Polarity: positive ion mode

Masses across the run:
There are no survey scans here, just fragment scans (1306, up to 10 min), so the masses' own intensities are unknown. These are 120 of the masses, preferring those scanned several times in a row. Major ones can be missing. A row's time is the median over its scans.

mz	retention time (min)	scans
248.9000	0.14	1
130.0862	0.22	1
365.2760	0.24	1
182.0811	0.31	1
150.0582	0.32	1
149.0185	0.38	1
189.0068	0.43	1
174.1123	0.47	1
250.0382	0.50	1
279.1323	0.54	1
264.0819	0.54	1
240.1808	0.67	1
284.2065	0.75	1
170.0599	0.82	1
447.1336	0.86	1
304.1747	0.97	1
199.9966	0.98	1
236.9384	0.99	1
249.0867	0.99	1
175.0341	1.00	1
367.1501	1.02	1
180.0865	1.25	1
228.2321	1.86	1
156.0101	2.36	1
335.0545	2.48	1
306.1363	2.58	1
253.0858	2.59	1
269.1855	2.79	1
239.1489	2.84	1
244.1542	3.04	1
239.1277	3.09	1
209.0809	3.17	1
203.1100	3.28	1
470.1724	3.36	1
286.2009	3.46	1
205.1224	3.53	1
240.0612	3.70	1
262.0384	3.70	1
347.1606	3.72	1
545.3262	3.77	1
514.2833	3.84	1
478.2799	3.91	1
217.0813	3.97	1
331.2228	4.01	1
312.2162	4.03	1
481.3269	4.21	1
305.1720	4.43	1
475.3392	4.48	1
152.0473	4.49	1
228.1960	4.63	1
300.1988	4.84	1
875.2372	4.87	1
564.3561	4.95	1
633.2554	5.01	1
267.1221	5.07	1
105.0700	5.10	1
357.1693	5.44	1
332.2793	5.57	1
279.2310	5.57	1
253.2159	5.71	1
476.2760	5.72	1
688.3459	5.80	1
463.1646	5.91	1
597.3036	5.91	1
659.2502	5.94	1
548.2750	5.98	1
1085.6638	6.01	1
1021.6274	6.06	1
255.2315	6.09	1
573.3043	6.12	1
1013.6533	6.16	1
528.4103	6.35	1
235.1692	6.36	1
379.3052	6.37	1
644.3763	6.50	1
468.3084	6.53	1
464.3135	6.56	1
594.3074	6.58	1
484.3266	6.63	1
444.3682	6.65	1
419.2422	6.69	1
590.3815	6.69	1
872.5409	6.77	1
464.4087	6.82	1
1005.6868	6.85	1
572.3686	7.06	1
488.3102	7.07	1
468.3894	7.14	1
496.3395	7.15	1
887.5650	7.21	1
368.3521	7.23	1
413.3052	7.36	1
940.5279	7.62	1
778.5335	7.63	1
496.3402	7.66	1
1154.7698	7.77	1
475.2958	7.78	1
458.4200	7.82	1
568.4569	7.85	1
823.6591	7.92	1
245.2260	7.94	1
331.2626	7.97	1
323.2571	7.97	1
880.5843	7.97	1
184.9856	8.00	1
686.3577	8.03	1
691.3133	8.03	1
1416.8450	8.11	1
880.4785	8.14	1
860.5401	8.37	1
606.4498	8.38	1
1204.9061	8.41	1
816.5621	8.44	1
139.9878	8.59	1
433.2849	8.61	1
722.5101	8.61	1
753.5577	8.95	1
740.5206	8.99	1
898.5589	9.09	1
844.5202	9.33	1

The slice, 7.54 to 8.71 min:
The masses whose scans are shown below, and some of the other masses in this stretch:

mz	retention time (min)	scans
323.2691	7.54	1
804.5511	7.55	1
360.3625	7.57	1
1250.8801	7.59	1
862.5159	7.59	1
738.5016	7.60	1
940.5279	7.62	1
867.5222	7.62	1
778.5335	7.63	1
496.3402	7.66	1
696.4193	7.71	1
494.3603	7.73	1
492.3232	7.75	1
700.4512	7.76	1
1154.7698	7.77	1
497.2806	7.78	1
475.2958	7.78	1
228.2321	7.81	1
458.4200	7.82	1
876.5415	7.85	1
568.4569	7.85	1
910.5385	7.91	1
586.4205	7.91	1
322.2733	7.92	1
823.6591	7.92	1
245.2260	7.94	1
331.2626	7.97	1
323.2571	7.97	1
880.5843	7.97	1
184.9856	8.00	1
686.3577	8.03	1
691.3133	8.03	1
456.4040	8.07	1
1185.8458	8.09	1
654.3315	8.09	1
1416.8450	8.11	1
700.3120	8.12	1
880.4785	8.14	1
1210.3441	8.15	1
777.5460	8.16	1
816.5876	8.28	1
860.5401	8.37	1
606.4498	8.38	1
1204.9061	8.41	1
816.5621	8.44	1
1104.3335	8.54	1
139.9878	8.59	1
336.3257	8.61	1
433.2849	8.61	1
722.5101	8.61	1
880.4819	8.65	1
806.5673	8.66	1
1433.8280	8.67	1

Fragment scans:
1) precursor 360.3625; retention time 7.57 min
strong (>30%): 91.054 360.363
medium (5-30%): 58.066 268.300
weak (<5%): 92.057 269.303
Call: The ion is C25H46N+. Confidence 1.00. Class: Benzene and substituted derivatives.
Peak formulas, by exact mass: 58.066 C3H8N+ | 91.054 C7H7+ | 268.300 C18H38N+ (loss of C7H8) | 360.363 precursor

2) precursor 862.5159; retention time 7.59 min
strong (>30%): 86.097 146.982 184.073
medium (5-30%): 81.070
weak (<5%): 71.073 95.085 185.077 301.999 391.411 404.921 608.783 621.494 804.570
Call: Low-mass fragments fit 86.097 C5H12N+, 81.070 C6H9+.

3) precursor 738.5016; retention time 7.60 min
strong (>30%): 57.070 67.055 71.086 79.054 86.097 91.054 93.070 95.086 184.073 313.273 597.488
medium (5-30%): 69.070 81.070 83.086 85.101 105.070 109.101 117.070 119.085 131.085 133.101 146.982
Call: The ion is C41H73NO8P+. Confidence 1.00. Class: Glycerophospholipids.
Peak formulas, by exact mass: 57.070 C4H9+ | 67.055 C5H7+ | 69.070 C5H9+ | 71.086 C5H11+ | 79.054 C6H7+ | 81.070 C6H9+ | 83.086 C6H11+ | 85.101 C6H13+ | 86.097 C5H12N+ | 91.054 C7H7+ | 93.070 C7H9+ | 95.086 C7H11+ | 105.070 C8H9+ | 109.101 C8H13+ | 117.070 C9H9+ | 119.085 C9H11+ | 131.085 C10H11+ | 133.101 C10H13+ | 184.073 C5H15NO4P+ | 313.273 C19H37O3+ | 597.488 C39H65O4+

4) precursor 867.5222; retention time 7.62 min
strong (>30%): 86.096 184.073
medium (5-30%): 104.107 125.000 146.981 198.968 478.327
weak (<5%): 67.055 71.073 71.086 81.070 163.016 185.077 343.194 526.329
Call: Low-mass fragments fit 104.107 C5H14NO+, 86.096 C5H12N+.

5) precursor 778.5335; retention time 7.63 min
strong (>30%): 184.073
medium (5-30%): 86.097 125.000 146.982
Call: Likely formula C44H76NO8P ([M+H]+, ion C44H77NO8P+). Confidence 0.96. Class: Glycerophospholipids.
Peak formulas, by exact mass: 86.097 C5H12N+ | 125.000 C2H6O4P+ | 184.073 C5H15NO4P+

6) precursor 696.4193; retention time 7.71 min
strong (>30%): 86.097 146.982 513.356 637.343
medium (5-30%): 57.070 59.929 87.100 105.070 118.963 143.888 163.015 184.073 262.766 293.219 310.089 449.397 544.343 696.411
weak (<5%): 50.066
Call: Ion formula probably C35H64NNaO9P+.
Peak formulas, by exact mass: 57.070 C4H9+ | 86.097 C5H12N+ | 105.070 C8H9+ | 146.982 C2H5NaO4P+ | 449.397 C27H54NaO3+

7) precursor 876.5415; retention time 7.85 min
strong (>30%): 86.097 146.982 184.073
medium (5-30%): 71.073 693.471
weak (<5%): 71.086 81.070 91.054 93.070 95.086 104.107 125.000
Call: Ion formula probably C48H79NO11P+. This ion alone may not settle the call. Confidence 0.59.
Peak formulas, by exact mass: 71.086 C5H11+ | 86.097 C5H12N+ | 184.073 C5H15NO4P+

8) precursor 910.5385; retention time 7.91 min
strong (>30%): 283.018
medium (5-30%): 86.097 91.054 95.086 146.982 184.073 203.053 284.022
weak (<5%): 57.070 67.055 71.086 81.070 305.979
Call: Low-mass fragments fit 95.086 C7H11+, 91.054 C7H7+, 86.097 C5H12N+.

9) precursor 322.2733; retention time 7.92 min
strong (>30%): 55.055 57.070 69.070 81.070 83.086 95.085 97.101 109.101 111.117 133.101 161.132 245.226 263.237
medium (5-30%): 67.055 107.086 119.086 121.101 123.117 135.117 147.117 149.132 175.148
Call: The ion is C20H36NO2+. Confidence 0.97.
Peak formulas, by exact mass: 55.055 C4H7+ | 57.070 C4H9+ | 67.055 C5H7+ | 69.070 C5H9+ | 81.070 C6H9+ | 83.086 C6H11+ | 95.085 C7H11+ | 97.101 C7H13+ | 107.086 C8H11+ | 109.101 C8H13+ | 111.117 C8H15+ | 119.086 C9H11+ | 121.101 C9H13+ | 123.117 C9H15+ | 133.101 C10H13+ | 135.117 C10H15+ | 147.117 C11H15+ | 149.132 C11H17+ | 161.132 C12H17+ | 175.148 C13H19+ | 245.226 C18H29+ (loss of C2H7NO2) | 263.237 C18H31O+ (loss of C2H5NO)

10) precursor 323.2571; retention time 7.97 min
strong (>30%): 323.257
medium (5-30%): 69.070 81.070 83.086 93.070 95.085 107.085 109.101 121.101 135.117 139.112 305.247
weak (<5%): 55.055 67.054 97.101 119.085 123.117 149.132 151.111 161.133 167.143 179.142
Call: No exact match. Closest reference: FA 18:1 ([M+H-H2O]+ 265.2526), shifted by +58.0055 (+C2H2O2). (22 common, 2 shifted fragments) Ion formula C20H35O3+. Treat the relationship as a lead only.
Peak formulas, by exact mass: 55.055 C4H7+ | 67.054 C5H7+ | 69.070 C5H9+ | 81.070 C6H9+ | 83.086 C6H11+ | 93.070 C7H9+ | 95.085 C7H11+ | 97.101 C7H13+ | 107.085 C8H11+ | 109.101 C8H13+ | 121.101 C9H13+ | 123.117 C9H15+ | 135.117 C10H15+ | 139.112 C9H15O+ | 149.132 C11H17+ | 305.247 C20H33O2+ (loss of H2O) | 323.257 precursor

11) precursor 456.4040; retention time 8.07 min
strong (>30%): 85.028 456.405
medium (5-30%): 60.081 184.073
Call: Level 3: CAR 20:0 | C27H53NO4 | [M+H]+.
Peak formulas, by exact mass: 60.081 C3H10N+ | 85.028 C4H5O2+ | 456.405 precursor

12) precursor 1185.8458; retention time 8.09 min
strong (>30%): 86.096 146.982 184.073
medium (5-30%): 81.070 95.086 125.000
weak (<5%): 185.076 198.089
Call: Low-mass fragments fit 95.086 C7H11+, 86.096 C5H12N+, 81.070 C6H9+.

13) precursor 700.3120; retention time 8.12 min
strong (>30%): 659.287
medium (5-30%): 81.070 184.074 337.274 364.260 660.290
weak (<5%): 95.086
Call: Low-mass fragments fit 81.070 C6H9+.

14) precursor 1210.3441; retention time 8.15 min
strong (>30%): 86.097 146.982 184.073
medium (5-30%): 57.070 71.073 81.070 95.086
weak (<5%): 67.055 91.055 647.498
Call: Low-mass fragments fit 95.086 C7H11+, 86.097 C5H12N+, 81.070 C6H9+, 57.070 C4H9+.

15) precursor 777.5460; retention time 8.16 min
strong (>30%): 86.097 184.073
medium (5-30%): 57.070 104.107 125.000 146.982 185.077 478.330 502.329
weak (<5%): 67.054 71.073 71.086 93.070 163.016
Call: Low-mass fragments fit 104.107 C5H14NO+, 86.097 C5H12N+, 57.070 C4H9+.

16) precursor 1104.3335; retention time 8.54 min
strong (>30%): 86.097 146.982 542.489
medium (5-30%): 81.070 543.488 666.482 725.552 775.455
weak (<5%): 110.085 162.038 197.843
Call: Low-mass fragments fit 86.097 C5H12N+, 81.070 C6H9+. Commonly read as 86.097 (leucine or isoleucine immonium), though other structures fit.

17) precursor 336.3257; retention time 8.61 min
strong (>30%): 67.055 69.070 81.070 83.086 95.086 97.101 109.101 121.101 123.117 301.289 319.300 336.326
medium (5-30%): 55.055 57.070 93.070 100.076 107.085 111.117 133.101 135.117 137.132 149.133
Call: Likely formula C22H41NO ([M+H]+, ion C22H42NO+). Confidence 0.94.
Peak formulas, by exact mass: 55.055 C4H7+ | 57.070 C4H9+ | 67.055 C5H7+ | 69.070 C5H9+ | 81.070 C6H9+ | 83.086 C6H11+ | 93.070 C7H9+ | 95.086 C7H11+ | 97.101 C7H13+ | 100.076 C5H10NO+ | 107.085 C8H11+ | 109.101 C8H13+ | 111.117 C8H15+ | 121.101 C9H13+ | 123.117 C9H15+ | 133.101 C10H13+ | 135.117 C10H15+ | 137.132 C10H17+ | 149.133 C11H17+ | 301.289 C22H37+ (loss of H2O + NH3) | 319.300 C22H39O+ (loss of NH3) | 336.326 precursor

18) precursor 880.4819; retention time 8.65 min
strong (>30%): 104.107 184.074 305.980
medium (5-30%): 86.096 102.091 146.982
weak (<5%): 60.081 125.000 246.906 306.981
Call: Low-mass fragments fit 104.107 C5H14NO+, 102.091 C5H12NO+, 86.096 C5H12N+. Commonly read as 104.107 (choline), though other structures fit.

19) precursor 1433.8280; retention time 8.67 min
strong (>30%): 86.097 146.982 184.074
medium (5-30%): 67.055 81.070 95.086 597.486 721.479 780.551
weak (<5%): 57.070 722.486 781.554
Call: Low-mass fragments fit 95.086 C7H11+, 86.097 C5H12N+, 81.070 C6H9+, 67.055 C5H7+.

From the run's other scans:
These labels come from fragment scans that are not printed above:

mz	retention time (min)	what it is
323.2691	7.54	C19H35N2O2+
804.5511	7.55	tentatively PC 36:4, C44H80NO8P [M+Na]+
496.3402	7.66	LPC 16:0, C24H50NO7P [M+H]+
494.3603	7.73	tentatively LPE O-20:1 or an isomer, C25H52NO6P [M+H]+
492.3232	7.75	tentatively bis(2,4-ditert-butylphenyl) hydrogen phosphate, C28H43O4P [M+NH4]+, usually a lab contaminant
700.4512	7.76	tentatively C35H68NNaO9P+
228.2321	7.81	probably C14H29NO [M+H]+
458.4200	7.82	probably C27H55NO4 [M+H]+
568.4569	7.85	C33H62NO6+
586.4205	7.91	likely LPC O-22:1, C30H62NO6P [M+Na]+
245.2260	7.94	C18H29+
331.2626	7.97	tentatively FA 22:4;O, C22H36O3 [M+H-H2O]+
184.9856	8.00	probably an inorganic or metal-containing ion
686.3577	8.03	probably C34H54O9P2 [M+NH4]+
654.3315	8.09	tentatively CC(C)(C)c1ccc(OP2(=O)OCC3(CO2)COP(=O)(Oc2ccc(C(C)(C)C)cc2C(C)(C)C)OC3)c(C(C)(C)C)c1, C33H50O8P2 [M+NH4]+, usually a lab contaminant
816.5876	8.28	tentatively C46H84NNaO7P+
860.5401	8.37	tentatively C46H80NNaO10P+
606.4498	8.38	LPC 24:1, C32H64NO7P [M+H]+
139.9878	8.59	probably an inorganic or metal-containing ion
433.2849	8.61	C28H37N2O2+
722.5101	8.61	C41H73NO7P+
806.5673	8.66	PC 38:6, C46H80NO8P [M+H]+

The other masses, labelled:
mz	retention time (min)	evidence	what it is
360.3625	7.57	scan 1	C25H46N+
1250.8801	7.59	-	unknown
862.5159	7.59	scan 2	unknown
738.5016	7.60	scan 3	C41H73NO8P+
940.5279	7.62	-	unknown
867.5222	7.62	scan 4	unknown
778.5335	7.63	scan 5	probably C44H76NO8P [M+H]+
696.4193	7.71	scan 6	tentatively C35H64NNaO9P+
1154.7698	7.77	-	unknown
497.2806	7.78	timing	probably [M+Na]+ of the molecule that gives 492.3232 (C28H43O4P), usually a lab contaminant
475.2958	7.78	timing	probably [M+H]+ of the molecule that gives 492.3232 (C28H43O4P), usually a lab contaminant
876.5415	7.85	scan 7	tentatively C48H79NO11P+
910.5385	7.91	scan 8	unknown
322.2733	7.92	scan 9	C20H36NO2+
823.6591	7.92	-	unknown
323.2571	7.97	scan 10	C20H35O3+
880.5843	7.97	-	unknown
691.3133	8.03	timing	probably [M+Na]+ of the molecule that gives 686.3577 (C34H54O9P2)
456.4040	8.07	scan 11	CAR 20:0, C27H53NO4 [M+H]+
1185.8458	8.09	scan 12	unknown
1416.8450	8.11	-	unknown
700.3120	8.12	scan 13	unknown
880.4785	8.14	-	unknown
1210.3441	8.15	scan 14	unknown
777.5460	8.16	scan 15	unknown
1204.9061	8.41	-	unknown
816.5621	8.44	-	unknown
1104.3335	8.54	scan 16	unknown
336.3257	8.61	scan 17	probably C22H41NO [M+H]+
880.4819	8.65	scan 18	unknown
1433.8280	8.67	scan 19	unknown

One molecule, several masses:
- At 7.75 min, 3 masses probably come from one molecule, tentatively bis(2,4-ditert-butylphenyl) hydrogen phosphate (C28H43O4P), usually a lab contaminant: 492.3232 [M+NH4]+, 475.2958 [M+H]+ and 497.2806 [M+Na]+.
- At 8.03 min, 2 masses probably come from one molecule, C34H54O9P2: 686.3577 [M+NH4]+ and 691.3133 [M+Na]+.